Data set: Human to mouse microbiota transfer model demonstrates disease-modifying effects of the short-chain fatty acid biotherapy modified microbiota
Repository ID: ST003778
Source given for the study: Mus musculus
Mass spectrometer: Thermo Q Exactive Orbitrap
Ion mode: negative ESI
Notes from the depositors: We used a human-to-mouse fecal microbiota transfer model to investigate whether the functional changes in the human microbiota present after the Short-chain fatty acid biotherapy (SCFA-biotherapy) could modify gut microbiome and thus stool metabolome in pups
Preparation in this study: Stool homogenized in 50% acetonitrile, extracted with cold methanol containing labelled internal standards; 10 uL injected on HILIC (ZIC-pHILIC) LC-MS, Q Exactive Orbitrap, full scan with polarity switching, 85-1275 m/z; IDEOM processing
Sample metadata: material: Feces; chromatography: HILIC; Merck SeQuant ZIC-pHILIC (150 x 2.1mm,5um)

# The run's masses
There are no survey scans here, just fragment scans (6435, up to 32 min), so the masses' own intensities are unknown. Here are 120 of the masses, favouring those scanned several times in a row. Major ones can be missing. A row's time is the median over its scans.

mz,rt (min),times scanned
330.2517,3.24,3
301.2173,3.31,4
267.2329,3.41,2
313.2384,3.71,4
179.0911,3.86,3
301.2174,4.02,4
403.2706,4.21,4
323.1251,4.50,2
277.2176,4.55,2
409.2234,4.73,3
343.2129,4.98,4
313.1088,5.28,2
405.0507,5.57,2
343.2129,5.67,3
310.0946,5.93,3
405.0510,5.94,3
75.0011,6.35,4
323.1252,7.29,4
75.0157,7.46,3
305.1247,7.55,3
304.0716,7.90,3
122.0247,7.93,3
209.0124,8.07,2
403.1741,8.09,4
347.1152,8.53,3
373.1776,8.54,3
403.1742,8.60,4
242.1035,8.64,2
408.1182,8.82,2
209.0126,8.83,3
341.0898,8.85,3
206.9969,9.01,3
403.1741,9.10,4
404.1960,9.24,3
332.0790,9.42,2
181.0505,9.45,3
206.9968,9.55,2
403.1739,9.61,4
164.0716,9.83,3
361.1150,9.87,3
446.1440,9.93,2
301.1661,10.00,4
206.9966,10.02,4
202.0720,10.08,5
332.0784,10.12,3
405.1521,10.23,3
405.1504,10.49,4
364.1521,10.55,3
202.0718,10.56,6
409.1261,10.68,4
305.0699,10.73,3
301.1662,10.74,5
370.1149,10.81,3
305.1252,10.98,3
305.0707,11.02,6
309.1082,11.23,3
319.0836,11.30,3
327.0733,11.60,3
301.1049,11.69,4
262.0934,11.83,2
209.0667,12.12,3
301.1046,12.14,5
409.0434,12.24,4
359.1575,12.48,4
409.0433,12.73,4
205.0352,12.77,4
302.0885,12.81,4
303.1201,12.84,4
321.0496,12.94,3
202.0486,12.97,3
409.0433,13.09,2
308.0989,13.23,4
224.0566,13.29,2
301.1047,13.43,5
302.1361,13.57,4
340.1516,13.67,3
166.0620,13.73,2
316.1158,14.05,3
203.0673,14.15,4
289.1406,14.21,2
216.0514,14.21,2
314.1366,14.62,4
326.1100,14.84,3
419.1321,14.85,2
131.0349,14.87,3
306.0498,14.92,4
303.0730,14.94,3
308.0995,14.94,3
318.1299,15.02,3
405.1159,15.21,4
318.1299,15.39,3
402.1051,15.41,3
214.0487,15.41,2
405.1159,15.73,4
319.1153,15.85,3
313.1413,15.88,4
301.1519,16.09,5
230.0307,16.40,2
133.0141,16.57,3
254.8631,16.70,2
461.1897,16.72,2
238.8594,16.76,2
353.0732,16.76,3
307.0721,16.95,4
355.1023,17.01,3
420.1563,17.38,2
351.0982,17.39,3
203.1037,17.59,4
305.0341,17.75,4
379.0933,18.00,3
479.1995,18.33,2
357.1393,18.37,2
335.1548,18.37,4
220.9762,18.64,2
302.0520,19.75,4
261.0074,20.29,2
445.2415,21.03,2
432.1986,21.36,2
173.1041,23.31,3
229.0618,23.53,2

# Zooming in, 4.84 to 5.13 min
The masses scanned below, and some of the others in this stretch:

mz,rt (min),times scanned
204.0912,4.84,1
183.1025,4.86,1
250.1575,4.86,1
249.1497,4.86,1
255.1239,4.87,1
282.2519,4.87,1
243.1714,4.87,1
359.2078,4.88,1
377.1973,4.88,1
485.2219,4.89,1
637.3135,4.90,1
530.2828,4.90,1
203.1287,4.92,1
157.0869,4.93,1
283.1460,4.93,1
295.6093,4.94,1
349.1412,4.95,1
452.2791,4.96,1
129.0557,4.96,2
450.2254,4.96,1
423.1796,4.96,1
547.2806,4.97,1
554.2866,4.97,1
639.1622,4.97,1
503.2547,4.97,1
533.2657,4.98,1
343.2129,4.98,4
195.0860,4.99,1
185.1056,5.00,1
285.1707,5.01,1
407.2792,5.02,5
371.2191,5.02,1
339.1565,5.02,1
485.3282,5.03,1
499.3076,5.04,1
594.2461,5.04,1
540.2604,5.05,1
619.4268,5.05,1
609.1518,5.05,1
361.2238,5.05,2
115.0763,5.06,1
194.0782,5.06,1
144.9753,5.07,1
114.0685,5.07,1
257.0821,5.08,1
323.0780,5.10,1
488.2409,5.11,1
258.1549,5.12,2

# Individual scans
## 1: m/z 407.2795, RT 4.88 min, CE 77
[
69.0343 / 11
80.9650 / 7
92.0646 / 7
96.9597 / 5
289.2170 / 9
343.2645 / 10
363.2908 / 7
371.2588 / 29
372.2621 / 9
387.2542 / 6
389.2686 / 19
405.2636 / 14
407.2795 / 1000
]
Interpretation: Likely formula C24H40O5 ([M-H]-, ion C24H39O5-). (p = 0.96). Likely class: Steroids and steroid derivatives.
Possible structures for C24H40O5 [M-H]- (probability):
- CC(CCC(=O)O)C1CCC2C3C(O)CC4CC(O)CCC4(C)C3C(O)CC12C: 0.07
- 1,3,12-Trihydroxycholan-24-oic acid, CC(CCC(=O)O)C1CCC2C3CCC4CC(O)CC(O)C4(C)C3CC(O)C12C: 0.05
- CC(CCC(=O)O)C1CCC2C3C(CCC12C)C1(C)CCC(O)CC1CC3(O)O: 0.04
- avicholic acid, CC(CCC(=O)O)C1C(O)CC2C3C(O)CC4CC(O)CCC4(C)C3CCC21C: 0.04
- cholic acid, CC(CCC(=O)O)C1CCC2C3C(O)CC4CC(O)CCC4(C)C3CC(O)C12C: 0.03
- other: 0.77
Peaks:
- 69.0343 C4H5O-
- 289.2170 C19H29O2- loss of C5H10O3
- 343.2645 C23H35O2- loss of CH2O2 + H2O
- 363.2908 C23H39O3- loss of CO2
- 371.2588 C24H35O3- loss of 2 H2O
- 389.2686 C24H37O4- loss of H2O
- 407.2795 C24H39O5- (precursor)

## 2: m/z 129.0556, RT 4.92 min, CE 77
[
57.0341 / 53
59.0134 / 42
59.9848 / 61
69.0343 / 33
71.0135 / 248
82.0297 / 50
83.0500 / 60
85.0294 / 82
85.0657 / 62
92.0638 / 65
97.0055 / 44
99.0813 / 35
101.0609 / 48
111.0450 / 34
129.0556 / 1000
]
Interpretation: The ion is C6H9O3-. (p = 0.99).
Peaks:
- 57.0341 C3H5O- loss of C3H4O2
- 59.0134 C2H3O2- loss of C4H6O
- 69.0343 C4H5O- loss of C2H4O2
- 71.0135 C3H3O2- loss of C3H6O
- 83.0500 C5H7O- loss of CH2O2
- 85.0294 C4H5O2- loss of C2H4O
- 85.0657 C5H9O- loss of CO2
- 101.0609 C5H9O2- loss of CO
- 111.0450 C6H7O2- loss of H2O
- 129.0556 C6H9O3- (precursor)

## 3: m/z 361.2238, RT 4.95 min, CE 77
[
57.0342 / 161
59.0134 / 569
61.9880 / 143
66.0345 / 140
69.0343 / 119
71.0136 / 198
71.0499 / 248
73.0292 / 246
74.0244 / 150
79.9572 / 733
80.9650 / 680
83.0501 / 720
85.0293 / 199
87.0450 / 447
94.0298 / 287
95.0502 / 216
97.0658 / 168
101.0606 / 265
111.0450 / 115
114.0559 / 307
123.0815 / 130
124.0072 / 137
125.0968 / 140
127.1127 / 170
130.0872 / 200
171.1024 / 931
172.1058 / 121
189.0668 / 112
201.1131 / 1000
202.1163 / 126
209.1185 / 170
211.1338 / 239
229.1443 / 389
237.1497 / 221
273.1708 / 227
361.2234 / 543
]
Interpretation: Ion formula probably C18H33O7-. This ion alone may not settle the call. (p = 0.52).
Peaks:
- 57.0342 C3H5O-
- 59.0134 C2H3O2-
- 69.0343 C4H5O-
- 71.0136 C3H3O2-
- 71.0499 C4H7O-
- 73.0292 C3H5O2-
- 83.0501 C5H7O-
- 85.0293 C4H5O2-
- 87.0450 C4H7O2-
- 95.0502 C6H7O-
- 97.0658 C6H9O-
- 101.0606 C5H9O2-
- 111.0450 C6H7O2-
- 123.0815 C8H11O-
- 125.0968 C8H13O-
- 127.1127 C8H15O-
- 171.1024 C9H15O3- loss of C9H18O4
- 201.1131 C10H17O4- loss of C8H16O3
- 211.1338 C12H19O3- loss of C6H14O4
- 229.1443 C12H21O4- loss of C6H12O3
- 273.1708 C14H25O5- loss of C4H8O2
- 361.2234 C18H33O7- (precursor)

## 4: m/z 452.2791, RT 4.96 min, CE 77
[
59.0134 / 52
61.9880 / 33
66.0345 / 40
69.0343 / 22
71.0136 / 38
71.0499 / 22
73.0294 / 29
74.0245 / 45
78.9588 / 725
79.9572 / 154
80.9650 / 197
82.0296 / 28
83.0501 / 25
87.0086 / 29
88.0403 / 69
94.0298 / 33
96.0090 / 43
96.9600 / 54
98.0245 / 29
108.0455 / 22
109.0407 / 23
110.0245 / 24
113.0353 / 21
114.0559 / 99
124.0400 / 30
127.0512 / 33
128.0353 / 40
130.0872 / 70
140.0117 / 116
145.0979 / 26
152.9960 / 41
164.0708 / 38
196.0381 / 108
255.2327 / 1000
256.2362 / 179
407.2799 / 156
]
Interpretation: Lipid: LPE 16:0 (C21H44NO7P, [M-H]-). Branching and the place of the chain on the backbone are not determined.
Peaks:
- 59.0134 C2H3O2-
- 66.0345 C4H4N-
- 74.0245 C2H4NO2-
- 78.9588 O3P-
- 88.0403 C3H6NO2-
- 96.0090 C4H2NO2-
- 114.0559 C5H8NO2-
- 128.0353 C5H6NO3-
- 130.0872 C6H12NO2-
- 140.0117 C2H7NO4P-
- 152.9960 C3H6O5P-
- 196.0381 C5H11NO5P-
- 255.2327 C16H31O2- loss of C5H12NO5P

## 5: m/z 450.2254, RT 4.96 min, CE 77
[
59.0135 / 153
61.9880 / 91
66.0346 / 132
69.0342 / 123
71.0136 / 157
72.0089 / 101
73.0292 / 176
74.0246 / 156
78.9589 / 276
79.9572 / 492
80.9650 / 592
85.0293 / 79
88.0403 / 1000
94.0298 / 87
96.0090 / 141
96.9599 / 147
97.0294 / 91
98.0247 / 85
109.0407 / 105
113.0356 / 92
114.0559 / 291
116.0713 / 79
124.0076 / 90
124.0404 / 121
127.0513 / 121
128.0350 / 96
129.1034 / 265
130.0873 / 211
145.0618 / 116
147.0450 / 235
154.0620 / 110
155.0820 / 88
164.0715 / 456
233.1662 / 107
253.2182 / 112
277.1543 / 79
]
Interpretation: Fragments with one fitting formula: 154.0620 C6H8N3O2-, 145.0618 C5H9N2O3-, 130.0873 C6H12NO2-, 129.1034 C6H13N2O-, 128.0350 C5H6NO3-, 127.0513 C5H7N2O2-, 124.0404 C6H6NO2-, 116.0713 C5H10NO2-, 114.0559 C5H8NO2-, 113.0356 C4H5N2O2-, 109.0407 C5H5N2O-, 98.0247 C4H4NO2-, 97.0294 C5H5O2-, 96.0090 C4H2NO2-, 94.0298 C5H4NO-, 88.0403 C3H6NO2-, 85.0293 C4H5O2-, 74.0246 C2H4NO2-, 73.0292 C3H5O2-, 72.0089 C2H2NO2-, 71.0136 C3H3O2-, 69.0342 C4H5O-, 66.0346 C4H4N-, 59.0135 C2H3O2-. Possible markers: 74.0246 (glycinate). No confident formula. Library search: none.

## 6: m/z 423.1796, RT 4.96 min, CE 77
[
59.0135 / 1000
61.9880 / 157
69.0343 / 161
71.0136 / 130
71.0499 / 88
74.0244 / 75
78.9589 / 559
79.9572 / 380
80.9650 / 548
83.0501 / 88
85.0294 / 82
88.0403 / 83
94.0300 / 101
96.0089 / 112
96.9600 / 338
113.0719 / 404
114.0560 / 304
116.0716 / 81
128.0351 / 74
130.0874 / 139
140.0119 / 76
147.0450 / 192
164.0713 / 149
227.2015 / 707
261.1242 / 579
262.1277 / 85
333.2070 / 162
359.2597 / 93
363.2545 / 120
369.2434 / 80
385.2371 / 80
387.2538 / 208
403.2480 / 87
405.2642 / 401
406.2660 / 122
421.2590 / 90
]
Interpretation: Fragments with one fitting formula: 130.0874 C6H12NO2-, 128.0351 C5H6NO3-, 116.0716 C5H10NO2-, 114.0560 C5H8NO2-, 113.0719 C5H9N2O-, 96.0089 C4H2NO2-, 94.0300 C5H4NO-, 88.0403 C3H6NO2-, 85.0294 C4H5O2-, 83.0501 C5H7O-, 74.0244 C2H4NO2-, 71.0499 C4H7O-, 71.0136 C3H3O2-, 69.0343 C4H5O-, 59.0135 C2H3O2-. Candidate ion formulas, none certain: C17H31N2O8S- 0.20. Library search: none. The spectrum may be mixed.

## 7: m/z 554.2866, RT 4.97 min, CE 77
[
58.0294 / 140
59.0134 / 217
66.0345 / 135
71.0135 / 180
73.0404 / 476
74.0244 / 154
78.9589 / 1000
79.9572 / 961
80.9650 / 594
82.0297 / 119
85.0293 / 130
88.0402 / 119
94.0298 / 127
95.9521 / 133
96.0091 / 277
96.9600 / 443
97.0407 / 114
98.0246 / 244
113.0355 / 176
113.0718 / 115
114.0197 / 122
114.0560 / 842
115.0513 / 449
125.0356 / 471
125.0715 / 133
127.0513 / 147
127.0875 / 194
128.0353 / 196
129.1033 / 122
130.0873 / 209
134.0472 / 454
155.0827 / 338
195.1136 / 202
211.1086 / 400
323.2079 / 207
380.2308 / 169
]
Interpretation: Fragments with one fitting formula: 155.0827 C7H11N2O2-, 134.0472 C5H4N5-, 130.0873 C6H12NO2-, 129.1033 C6H13N2O-, 128.0353 C5H6NO3-, 127.0875 C6H11N2O-, 127.0513 C5H7N2O2-, 125.0356 C5H5N2O2-, 115.0513 C4H7N2O2-, 114.0560 C5H8NO2-, 114.0197 C4H4NO3-, 113.0718 C5H9N2O-, 113.0355 C4H5N2O2-, 98.0246 C4H4NO2-, 97.0407 C4H5N2O-, 96.0091 C4H2NO2-, 94.0298 C5H4NO-, 88.0402 C3H6NO2-, 85.0293 C4H5O2-, 82.0297 C4H4NO-, 74.0244 C2H4NO2-, 73.0404 C2H5N2O-, 71.0135 C3H3O2-, 66.0345 C4H4N-, 59.0134 C2H3O2-, 58.0294 C2H4NO-. Possible markers: 134.0472 (deprotonated adenine), 74.0244 (glycinate). No confident formula. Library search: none.

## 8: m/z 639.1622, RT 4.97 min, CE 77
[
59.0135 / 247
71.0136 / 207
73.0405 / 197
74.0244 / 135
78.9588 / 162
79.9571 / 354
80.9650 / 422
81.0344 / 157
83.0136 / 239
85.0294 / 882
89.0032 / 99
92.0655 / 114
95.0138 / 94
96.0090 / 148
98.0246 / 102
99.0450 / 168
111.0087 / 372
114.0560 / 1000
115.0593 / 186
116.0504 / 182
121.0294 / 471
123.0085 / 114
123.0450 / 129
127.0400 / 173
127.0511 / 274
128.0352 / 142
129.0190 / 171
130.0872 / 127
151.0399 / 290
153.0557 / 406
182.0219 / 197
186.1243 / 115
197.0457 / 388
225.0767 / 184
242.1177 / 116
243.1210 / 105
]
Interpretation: Fragments with one fitting formula: 153.0557 C8H9O3-, 130.0872 C6H12NO2-, 128.0352 C5H6NO3-, 127.0511 C5H7N2O2-, 127.0400 C6H7O3-, 123.0450 C7H7O2-, 116.0504 C8H6N-, 114.0560 C5H8NO2-, 111.0087 C5H3O3-, 99.0450 C5H7O2-, 98.0246 C4H4NO2-, 96.0090 C4H2NO2-, 95.0138 C5H3O2-, 85.0294 C4H5O2-, 83.0136 C4H3O2-, 81.0344 C5H5O-, 74.0244 C2H4NO2-, 73.0405 C2H5N2O-, 71.0136 C3H3O2-, 59.0135 C2H3O2-. No confident formula. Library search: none.

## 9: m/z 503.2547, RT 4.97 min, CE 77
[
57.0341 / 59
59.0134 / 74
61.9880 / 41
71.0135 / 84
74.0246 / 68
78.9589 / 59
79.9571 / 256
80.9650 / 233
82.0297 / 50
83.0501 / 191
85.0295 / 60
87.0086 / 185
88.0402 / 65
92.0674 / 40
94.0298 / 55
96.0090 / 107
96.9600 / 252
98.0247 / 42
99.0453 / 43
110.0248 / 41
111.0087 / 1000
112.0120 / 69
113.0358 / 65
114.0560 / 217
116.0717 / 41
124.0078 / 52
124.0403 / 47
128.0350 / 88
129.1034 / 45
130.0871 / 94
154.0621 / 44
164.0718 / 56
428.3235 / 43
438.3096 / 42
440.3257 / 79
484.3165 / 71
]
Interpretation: Fragments with one fitting formula: 130.0871 C6H12NO2-, 128.0350 C5H6NO3-, 114.0560 C5H8NO2-, 113.0358 C4H5N2O2-, 111.0087 C5H3O3-, 96.0090 C4H2NO2-, 94.0298 C5H4NO-, 88.0402 C3H6NO2-, 87.0086 C3H3O3-, 85.0295 C4H5O2-, 83.0501 C5H7O-, 82.0297 C4H4NO-, 74.0246 C2H4NO2-, 71.0135 C3H3O2-, 59.0134 C2H3O2-, 57.0341 C3H5O-. Candidate ion formulas, none certain: C22H39N4O7S- 0.18. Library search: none. The spectrum may be mixed.

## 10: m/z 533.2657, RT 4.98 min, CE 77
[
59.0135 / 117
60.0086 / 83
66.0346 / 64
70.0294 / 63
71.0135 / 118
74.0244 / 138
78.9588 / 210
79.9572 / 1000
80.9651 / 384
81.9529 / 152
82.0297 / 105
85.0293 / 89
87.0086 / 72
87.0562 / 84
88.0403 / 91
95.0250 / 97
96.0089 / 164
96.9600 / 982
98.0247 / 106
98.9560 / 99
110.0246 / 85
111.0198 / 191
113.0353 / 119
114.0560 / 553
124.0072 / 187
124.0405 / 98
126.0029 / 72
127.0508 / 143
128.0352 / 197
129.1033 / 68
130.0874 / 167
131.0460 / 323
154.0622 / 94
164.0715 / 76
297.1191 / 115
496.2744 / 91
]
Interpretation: Fragments with one fitting formula: 154.0622 C6H8N3O2-, 130.0874 C6H12NO2-, 129.1033 C6H13N2O-, 128.0352 C5H6NO3-, 127.0508 C5H7N2O2-, 124.0405 C6H6NO2-, 114.0560 C5H8NO2-, 113.0353 C4H5N2O2-, 111.0198 C4H3N2O2-, 110.0246 C5H4NO2-, 98.0247 C4H4NO2-, 96.0089 C4H2NO2-, 95.0250 C4H3N2O-, 88.0403 C3H6NO2-, 87.0562 C3H7N2O-, 87.0086 C3H3O3-, 85.0293 C4H5O2-, 82.0297 C4H4NO-, 74.0244 C2H4NO2-, 71.0135 C3H3O2-, 70.0294 C3H4NO-, 66.0346 C4H4N-, 59.0135 C2H3O2-. Candidate ion formulas, none certain: C23H41N4O8S- 0.10. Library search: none. The spectrum may be mixed.

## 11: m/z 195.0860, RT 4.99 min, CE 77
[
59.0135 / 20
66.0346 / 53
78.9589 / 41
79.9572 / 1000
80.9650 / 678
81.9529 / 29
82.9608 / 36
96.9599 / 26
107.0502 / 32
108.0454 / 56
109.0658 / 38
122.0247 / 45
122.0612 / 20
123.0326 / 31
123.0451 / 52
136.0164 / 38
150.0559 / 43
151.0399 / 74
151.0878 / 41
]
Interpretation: Fragments with one fitting formula: 66.0346 C4H4N-. No confident formula. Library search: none. The spectrum may be mixed.

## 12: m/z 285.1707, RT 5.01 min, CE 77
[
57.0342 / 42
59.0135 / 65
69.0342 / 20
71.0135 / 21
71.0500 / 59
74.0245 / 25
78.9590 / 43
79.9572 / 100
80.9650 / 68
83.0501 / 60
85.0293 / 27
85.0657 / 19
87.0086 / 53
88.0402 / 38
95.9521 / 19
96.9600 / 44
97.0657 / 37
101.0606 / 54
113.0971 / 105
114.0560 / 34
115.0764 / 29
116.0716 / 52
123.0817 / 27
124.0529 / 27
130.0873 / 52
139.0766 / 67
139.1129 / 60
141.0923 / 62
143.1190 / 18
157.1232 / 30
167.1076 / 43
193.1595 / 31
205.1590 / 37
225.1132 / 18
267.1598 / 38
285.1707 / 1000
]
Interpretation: Likely formula C15H26O5 ([M-H]-, ion C15H25O5-). (p = 0.95).
Peaks:
- 57.0342 C3H5O-
- 59.0135 C2H3O2-
- 69.0342 C4H5O-
- 71.0135 C3H3O2-
- 71.0500 C4H7O-
- 83.0501 C5H7O-
- 85.0293 C4H5O2-
- 85.0657 C5H9O-
- 87.0086 C3H3O3- loss of C12H22O2
- 97.0657 C6H9O- loss of C9H16O4
- 101.0606 C5H9O2- loss of C10H16O3
- 113.0971 C7H13O- loss of C8H12O4
- 115.0764 C6H11O2- loss of C9H14O3
- 123.0817 C8H11O- loss of C7H14O4
- 124.0529 C7H8O2-•
- 139.0766 C8H11O2- loss of C7H14O3
- 139.1129 C9H15O- loss of C6H10O4
- 141.0923 C8H13O2- loss of C7H12O3
- 157.1232 C9H17O2- loss of C6H8O3
- 167.1076 C10H15O2- loss of C5H10O3
- 193.1595 C13H21O- loss of C2H4O4
- 205.1590 C14H21O- loss of CH4O4
- 225.1132 C12H17O4- loss of C3H8O
- 267.1598 C15H23O4- loss of H2O
- 285.1707 C15H25O5- (precursor)

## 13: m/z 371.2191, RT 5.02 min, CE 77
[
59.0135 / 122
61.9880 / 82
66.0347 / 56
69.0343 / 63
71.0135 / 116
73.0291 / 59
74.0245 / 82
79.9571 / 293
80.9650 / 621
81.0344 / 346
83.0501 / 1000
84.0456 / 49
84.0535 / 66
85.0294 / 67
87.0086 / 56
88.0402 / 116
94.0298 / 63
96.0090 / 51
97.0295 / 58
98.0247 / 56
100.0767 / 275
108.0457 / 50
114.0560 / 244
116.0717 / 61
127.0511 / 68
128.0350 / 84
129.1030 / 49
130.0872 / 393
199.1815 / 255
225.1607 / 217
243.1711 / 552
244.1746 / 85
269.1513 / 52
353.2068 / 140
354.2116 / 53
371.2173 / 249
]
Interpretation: [M-H]- of C18H32N2O6; a weak lead is O=C(O)CCCCC(=O)NCCCCCCNC(=O)CCCCC(=O)O or something close to it. (p = 0.52).
Possible structures for C18H32N2O6 [M-H]- (probability):
- O=C(O)CCCCC(=O)NCCCCCCNC(=O)CCCCC(=O)O: 0.40
- other: 0.60
Peaks:
- 59.0135 C2H3O2-
- 66.0347 C4H4N-
- 69.0343 C4H5O-
- 71.0135 C3H3O2-
- 73.0291 C3H5O2-
- 74.0245 C2H4NO2-
- 81.0344 C5H5O-
- 83.0501 C5H7O-
- 84.0456 C4H6NO-
- 85.0294 C4H5O2-
- 87.0086 C3H3O3-
- 88.0402 C3H6NO2-
- 94.0298 C5H4NO-
- 96.0090 C4H2NO2-
- 97.0295 C5H5O2-
- 98.0247 C4H4NO2-
- 100.0767 C5H10NO-
- 108.0457 C6H6NO-
- 114.0560 C5H8NO2-
- 116.0717 C5H10NO2-
- 127.0511 C5H7N2O2-
- 128.0350 C5H6NO3-
- 129.1030 C6H13N2O-
- 130.0872 C6H12NO2-
- 199.1815 C11H23N2O- loss of C7H8O5
- 225.1607 C12H21N2O2- loss of C6H10O4
- 243.1711 C12H23N2O3- loss of C6H8O3
- 269.1513 C13H21N2O4- loss of C5H10O2
- 353.2068 C18H29N2O5- loss of H2O
- 371.2173 C18H31N2O6- (precursor)

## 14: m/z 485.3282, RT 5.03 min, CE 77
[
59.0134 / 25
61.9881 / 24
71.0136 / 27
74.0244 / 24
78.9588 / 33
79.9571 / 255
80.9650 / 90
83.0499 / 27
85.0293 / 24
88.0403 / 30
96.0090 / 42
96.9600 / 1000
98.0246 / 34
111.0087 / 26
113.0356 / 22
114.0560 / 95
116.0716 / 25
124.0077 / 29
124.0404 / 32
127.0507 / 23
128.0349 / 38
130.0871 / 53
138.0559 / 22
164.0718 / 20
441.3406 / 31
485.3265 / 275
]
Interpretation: Fragments with one fitting formula: 130.0871 C6H12NO2-, 114.0560 C5H8NO2-. No confident formula. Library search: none.

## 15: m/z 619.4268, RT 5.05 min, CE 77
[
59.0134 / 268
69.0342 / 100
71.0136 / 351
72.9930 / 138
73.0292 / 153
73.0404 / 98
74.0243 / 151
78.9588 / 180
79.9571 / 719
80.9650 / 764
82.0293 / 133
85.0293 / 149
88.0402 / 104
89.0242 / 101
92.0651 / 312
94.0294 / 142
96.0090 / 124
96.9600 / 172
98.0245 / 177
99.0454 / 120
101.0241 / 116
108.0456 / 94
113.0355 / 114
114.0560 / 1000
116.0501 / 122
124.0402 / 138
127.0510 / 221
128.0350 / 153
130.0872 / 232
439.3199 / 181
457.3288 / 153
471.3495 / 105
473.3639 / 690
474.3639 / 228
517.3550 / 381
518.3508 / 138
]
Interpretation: Fragments with one fitting formula: 130.0872 C6H12NO2-, 128.0350 C5H6NO3-, 127.0510 C5H7N2O2-, 124.0402 C6H6NO2-, 116.0501 C8H6N-, 114.0560 C5H8NO2-, 113.0355 C4H5N2O2-, 108.0456 C6H6NO-, 101.0241 C4H5O3-, 99.0454 C5H7O2-, 98.0245 C4H4NO2-, 96.0090 C4H2NO2-, 94.0294 C5H4NO-, 89.0242 C3H5O3-, 88.0402 C3H6NO2-, 85.0293 C4H5O2-, 82.0293 C4H4NO-, 74.0243 C2H4NO2-, 73.0404 C2H5N2O-, 73.0292 C3H5O2-, 72.9930 C2HO3-, 71.0136 C3H3O2-, 69.0342 C4H5O-, 59.0134 C2H3O2-. Possible markers: 74.0243 (glycinate). No confident formula. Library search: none.

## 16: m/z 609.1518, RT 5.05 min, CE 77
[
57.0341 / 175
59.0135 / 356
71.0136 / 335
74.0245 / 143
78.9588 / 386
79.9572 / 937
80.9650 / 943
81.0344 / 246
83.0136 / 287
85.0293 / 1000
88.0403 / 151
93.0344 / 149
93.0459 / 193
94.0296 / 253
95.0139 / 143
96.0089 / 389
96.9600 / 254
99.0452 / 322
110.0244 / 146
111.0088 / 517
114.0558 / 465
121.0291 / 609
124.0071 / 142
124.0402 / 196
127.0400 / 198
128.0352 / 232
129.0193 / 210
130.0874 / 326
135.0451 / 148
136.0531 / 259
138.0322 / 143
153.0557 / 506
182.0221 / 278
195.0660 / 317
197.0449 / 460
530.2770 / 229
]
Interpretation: Fragments with one fitting formula: 153.0557 C8H9O3-, 130.0874 C6H12NO2-, 129.0193 C5H5O4-, 128.0352 C5H6NO3-, 127.0400 C6H7O3-, 124.0402 C6H6NO2-, 114.0558 C5H8NO2-, 111.0088 C5H3O3-, 110.0244 C5H4NO2-, 99.0452 C5H7O2-, 96.0089 C4H2NO2-, 95.0139 C5H3O2-, 94.0296 C5H4NO-, 93.0459 C5H5N2-, 93.0344 C6H5O-, 88.0403 C3H6NO2-, 85.0293 C4H5O2-, 83.0136 C4H3O2-, 81.0344 C5H5O-, 74.0245 C2H4NO2-, 71.0136 C3H3O2-, 59.0135 C2H3O2-, 57.0341 C3H5O-. No confident formula. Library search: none.

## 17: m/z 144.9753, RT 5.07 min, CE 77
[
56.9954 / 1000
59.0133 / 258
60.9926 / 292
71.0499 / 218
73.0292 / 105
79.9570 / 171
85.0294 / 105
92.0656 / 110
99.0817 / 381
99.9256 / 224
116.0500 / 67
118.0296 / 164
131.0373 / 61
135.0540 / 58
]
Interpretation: No confident formula. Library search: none.

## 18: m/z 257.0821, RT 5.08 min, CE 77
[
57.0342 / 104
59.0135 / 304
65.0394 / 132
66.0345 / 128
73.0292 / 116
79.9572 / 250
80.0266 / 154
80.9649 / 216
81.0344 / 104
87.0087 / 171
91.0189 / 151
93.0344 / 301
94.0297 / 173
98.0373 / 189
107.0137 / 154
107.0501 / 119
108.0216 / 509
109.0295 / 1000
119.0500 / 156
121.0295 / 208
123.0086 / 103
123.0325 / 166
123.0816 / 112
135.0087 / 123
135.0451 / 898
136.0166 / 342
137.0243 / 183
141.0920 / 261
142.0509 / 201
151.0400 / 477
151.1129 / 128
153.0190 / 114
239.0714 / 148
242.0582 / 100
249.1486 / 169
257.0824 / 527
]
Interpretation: Likely formula C15H14O4 ([M-H]-, ion C15H13O4-). (p = 0.95).
Peaks:
- 57.0342 C3H5O-
- 59.0135 C2H3O2- loss of C13H10O2
- 65.0394 C5H5- loss of C10H8O4
- 73.0292 C3H5O2- loss of C12H8O2
- 80.0266 C5H4O-•
- 81.0344 C5H5O- loss of C10H8O3
- 87.0087 C3H3O3- loss of C12H10O
- 93.0344 C6H5O- loss of C9H8O3
- 107.0501 C7H7O- loss of C8H6O3
- 108.0216 C6H4O2-•
- 109.0295 C6H5O2- loss of C9H8O2
- 119.0500 C8H7O- loss of C7H6O3
- 121.0295 C7H5O2- loss of C8H8O2
- 135.0451 C8H7O2- loss of C7H6O2
- 136.0166 C7H4O3-•
- 137.0243 C7H5O3- loss of C8H8O
- 151.0400 C8H7O3- loss of C7H6O
- 153.0190 C7H5O4- loss of C8H8
- 239.0714 C15H11O3- loss of H2O
- 257.0824 C15H13O4- (precursor)

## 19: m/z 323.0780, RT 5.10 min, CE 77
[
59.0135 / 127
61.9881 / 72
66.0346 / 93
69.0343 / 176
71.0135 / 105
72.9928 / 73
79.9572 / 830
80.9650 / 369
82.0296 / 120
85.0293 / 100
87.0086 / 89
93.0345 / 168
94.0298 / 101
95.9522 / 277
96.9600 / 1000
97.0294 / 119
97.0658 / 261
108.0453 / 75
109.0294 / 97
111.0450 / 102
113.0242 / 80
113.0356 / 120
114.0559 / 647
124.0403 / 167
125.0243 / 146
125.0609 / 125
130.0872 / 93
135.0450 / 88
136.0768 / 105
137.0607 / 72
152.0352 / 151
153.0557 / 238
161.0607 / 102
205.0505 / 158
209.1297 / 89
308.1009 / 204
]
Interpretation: Fragments with one fitting formula: 153.0557 C8H9O3-, 136.0768 C8H10NO-, 130.0872 C6H12NO2-, 125.0609 C7H9O2-, 125.0243 C6H5O3-, 124.0403 C6H6NO2-, 114.0559 C5H8NO2-, 113.0356 C4H5N2O2-, 113.0242 C5H5O3-, 111.0450 C6H7O2-, 109.0294 C6H5O2-, 108.0453 C6H6NO-, 97.0658 C6H9O-, 97.0294 C5H5O2-, 94.0298 C5H4NO-, 93.0345 C6H5O-, 87.0086 C3H3O3-, 85.0293 C4H5O2-, 82.0296 C4H4NO-, 72.9928 C2HO3-, 71.0135 C3H3O2-, 69.0343 C4H5O-, 66.0346 C4H4N-, 59.0135 C2H3O2-. Possible markers: 93.0345 (phenolate). No confident formula. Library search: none. The spectrum may be mixed.

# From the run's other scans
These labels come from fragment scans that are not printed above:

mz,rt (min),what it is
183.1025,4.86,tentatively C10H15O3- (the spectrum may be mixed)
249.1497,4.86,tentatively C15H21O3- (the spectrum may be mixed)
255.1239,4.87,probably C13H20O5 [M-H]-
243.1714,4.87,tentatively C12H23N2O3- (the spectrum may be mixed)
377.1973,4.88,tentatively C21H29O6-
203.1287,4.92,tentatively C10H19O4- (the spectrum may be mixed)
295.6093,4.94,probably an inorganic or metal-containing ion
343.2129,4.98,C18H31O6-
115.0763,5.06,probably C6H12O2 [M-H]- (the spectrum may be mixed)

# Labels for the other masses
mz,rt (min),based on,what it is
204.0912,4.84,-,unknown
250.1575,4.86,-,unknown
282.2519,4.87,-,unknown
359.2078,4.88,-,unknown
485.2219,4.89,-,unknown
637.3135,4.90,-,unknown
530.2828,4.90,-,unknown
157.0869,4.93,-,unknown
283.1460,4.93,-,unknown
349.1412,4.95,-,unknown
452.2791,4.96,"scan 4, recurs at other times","LPE 16:0, C21H44NO7P [M-H]- (perhaps background, or a peak's tail)"
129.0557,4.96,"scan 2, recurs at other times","C6H9O3- (perhaps background, or a peak's tail)"
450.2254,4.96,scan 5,unknown
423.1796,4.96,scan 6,unknown
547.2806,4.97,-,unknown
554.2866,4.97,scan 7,unknown
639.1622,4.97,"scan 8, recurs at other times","unknown (perhaps background, or a peak's tail)"
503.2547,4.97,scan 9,unknown
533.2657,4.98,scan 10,unknown
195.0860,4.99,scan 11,unknown
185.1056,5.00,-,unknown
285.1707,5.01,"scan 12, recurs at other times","probably C15H26O5 [M-H]- (perhaps background, or a peak's tail)"
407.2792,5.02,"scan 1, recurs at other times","probably C24H40O5 [M-H]- (perhaps background, or a peak's tail)"
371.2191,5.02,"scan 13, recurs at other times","tentatively O=C(O)CCCCC(=O)NCCCCCCNC(=O)CCCCC(=O)O or an isomer, C18H32N2O6 [M-H]-, usually a lab contaminant (perhaps background, or a peak's tail)"
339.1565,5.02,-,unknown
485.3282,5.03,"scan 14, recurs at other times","unknown (perhaps background, or a peak's tail)"
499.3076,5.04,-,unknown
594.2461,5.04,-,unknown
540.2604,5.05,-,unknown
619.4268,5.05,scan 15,unknown
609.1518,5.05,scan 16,unknown
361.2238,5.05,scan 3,tentatively C18H33O7-
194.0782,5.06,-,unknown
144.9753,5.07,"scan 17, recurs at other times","unknown (perhaps background, or a peak's tail)"
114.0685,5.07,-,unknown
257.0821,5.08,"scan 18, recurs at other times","probably C15H14O4 [M-H]- (perhaps background, or a peak's tail)"
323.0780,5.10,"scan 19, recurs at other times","unknown (perhaps background, or a peak's tail)"
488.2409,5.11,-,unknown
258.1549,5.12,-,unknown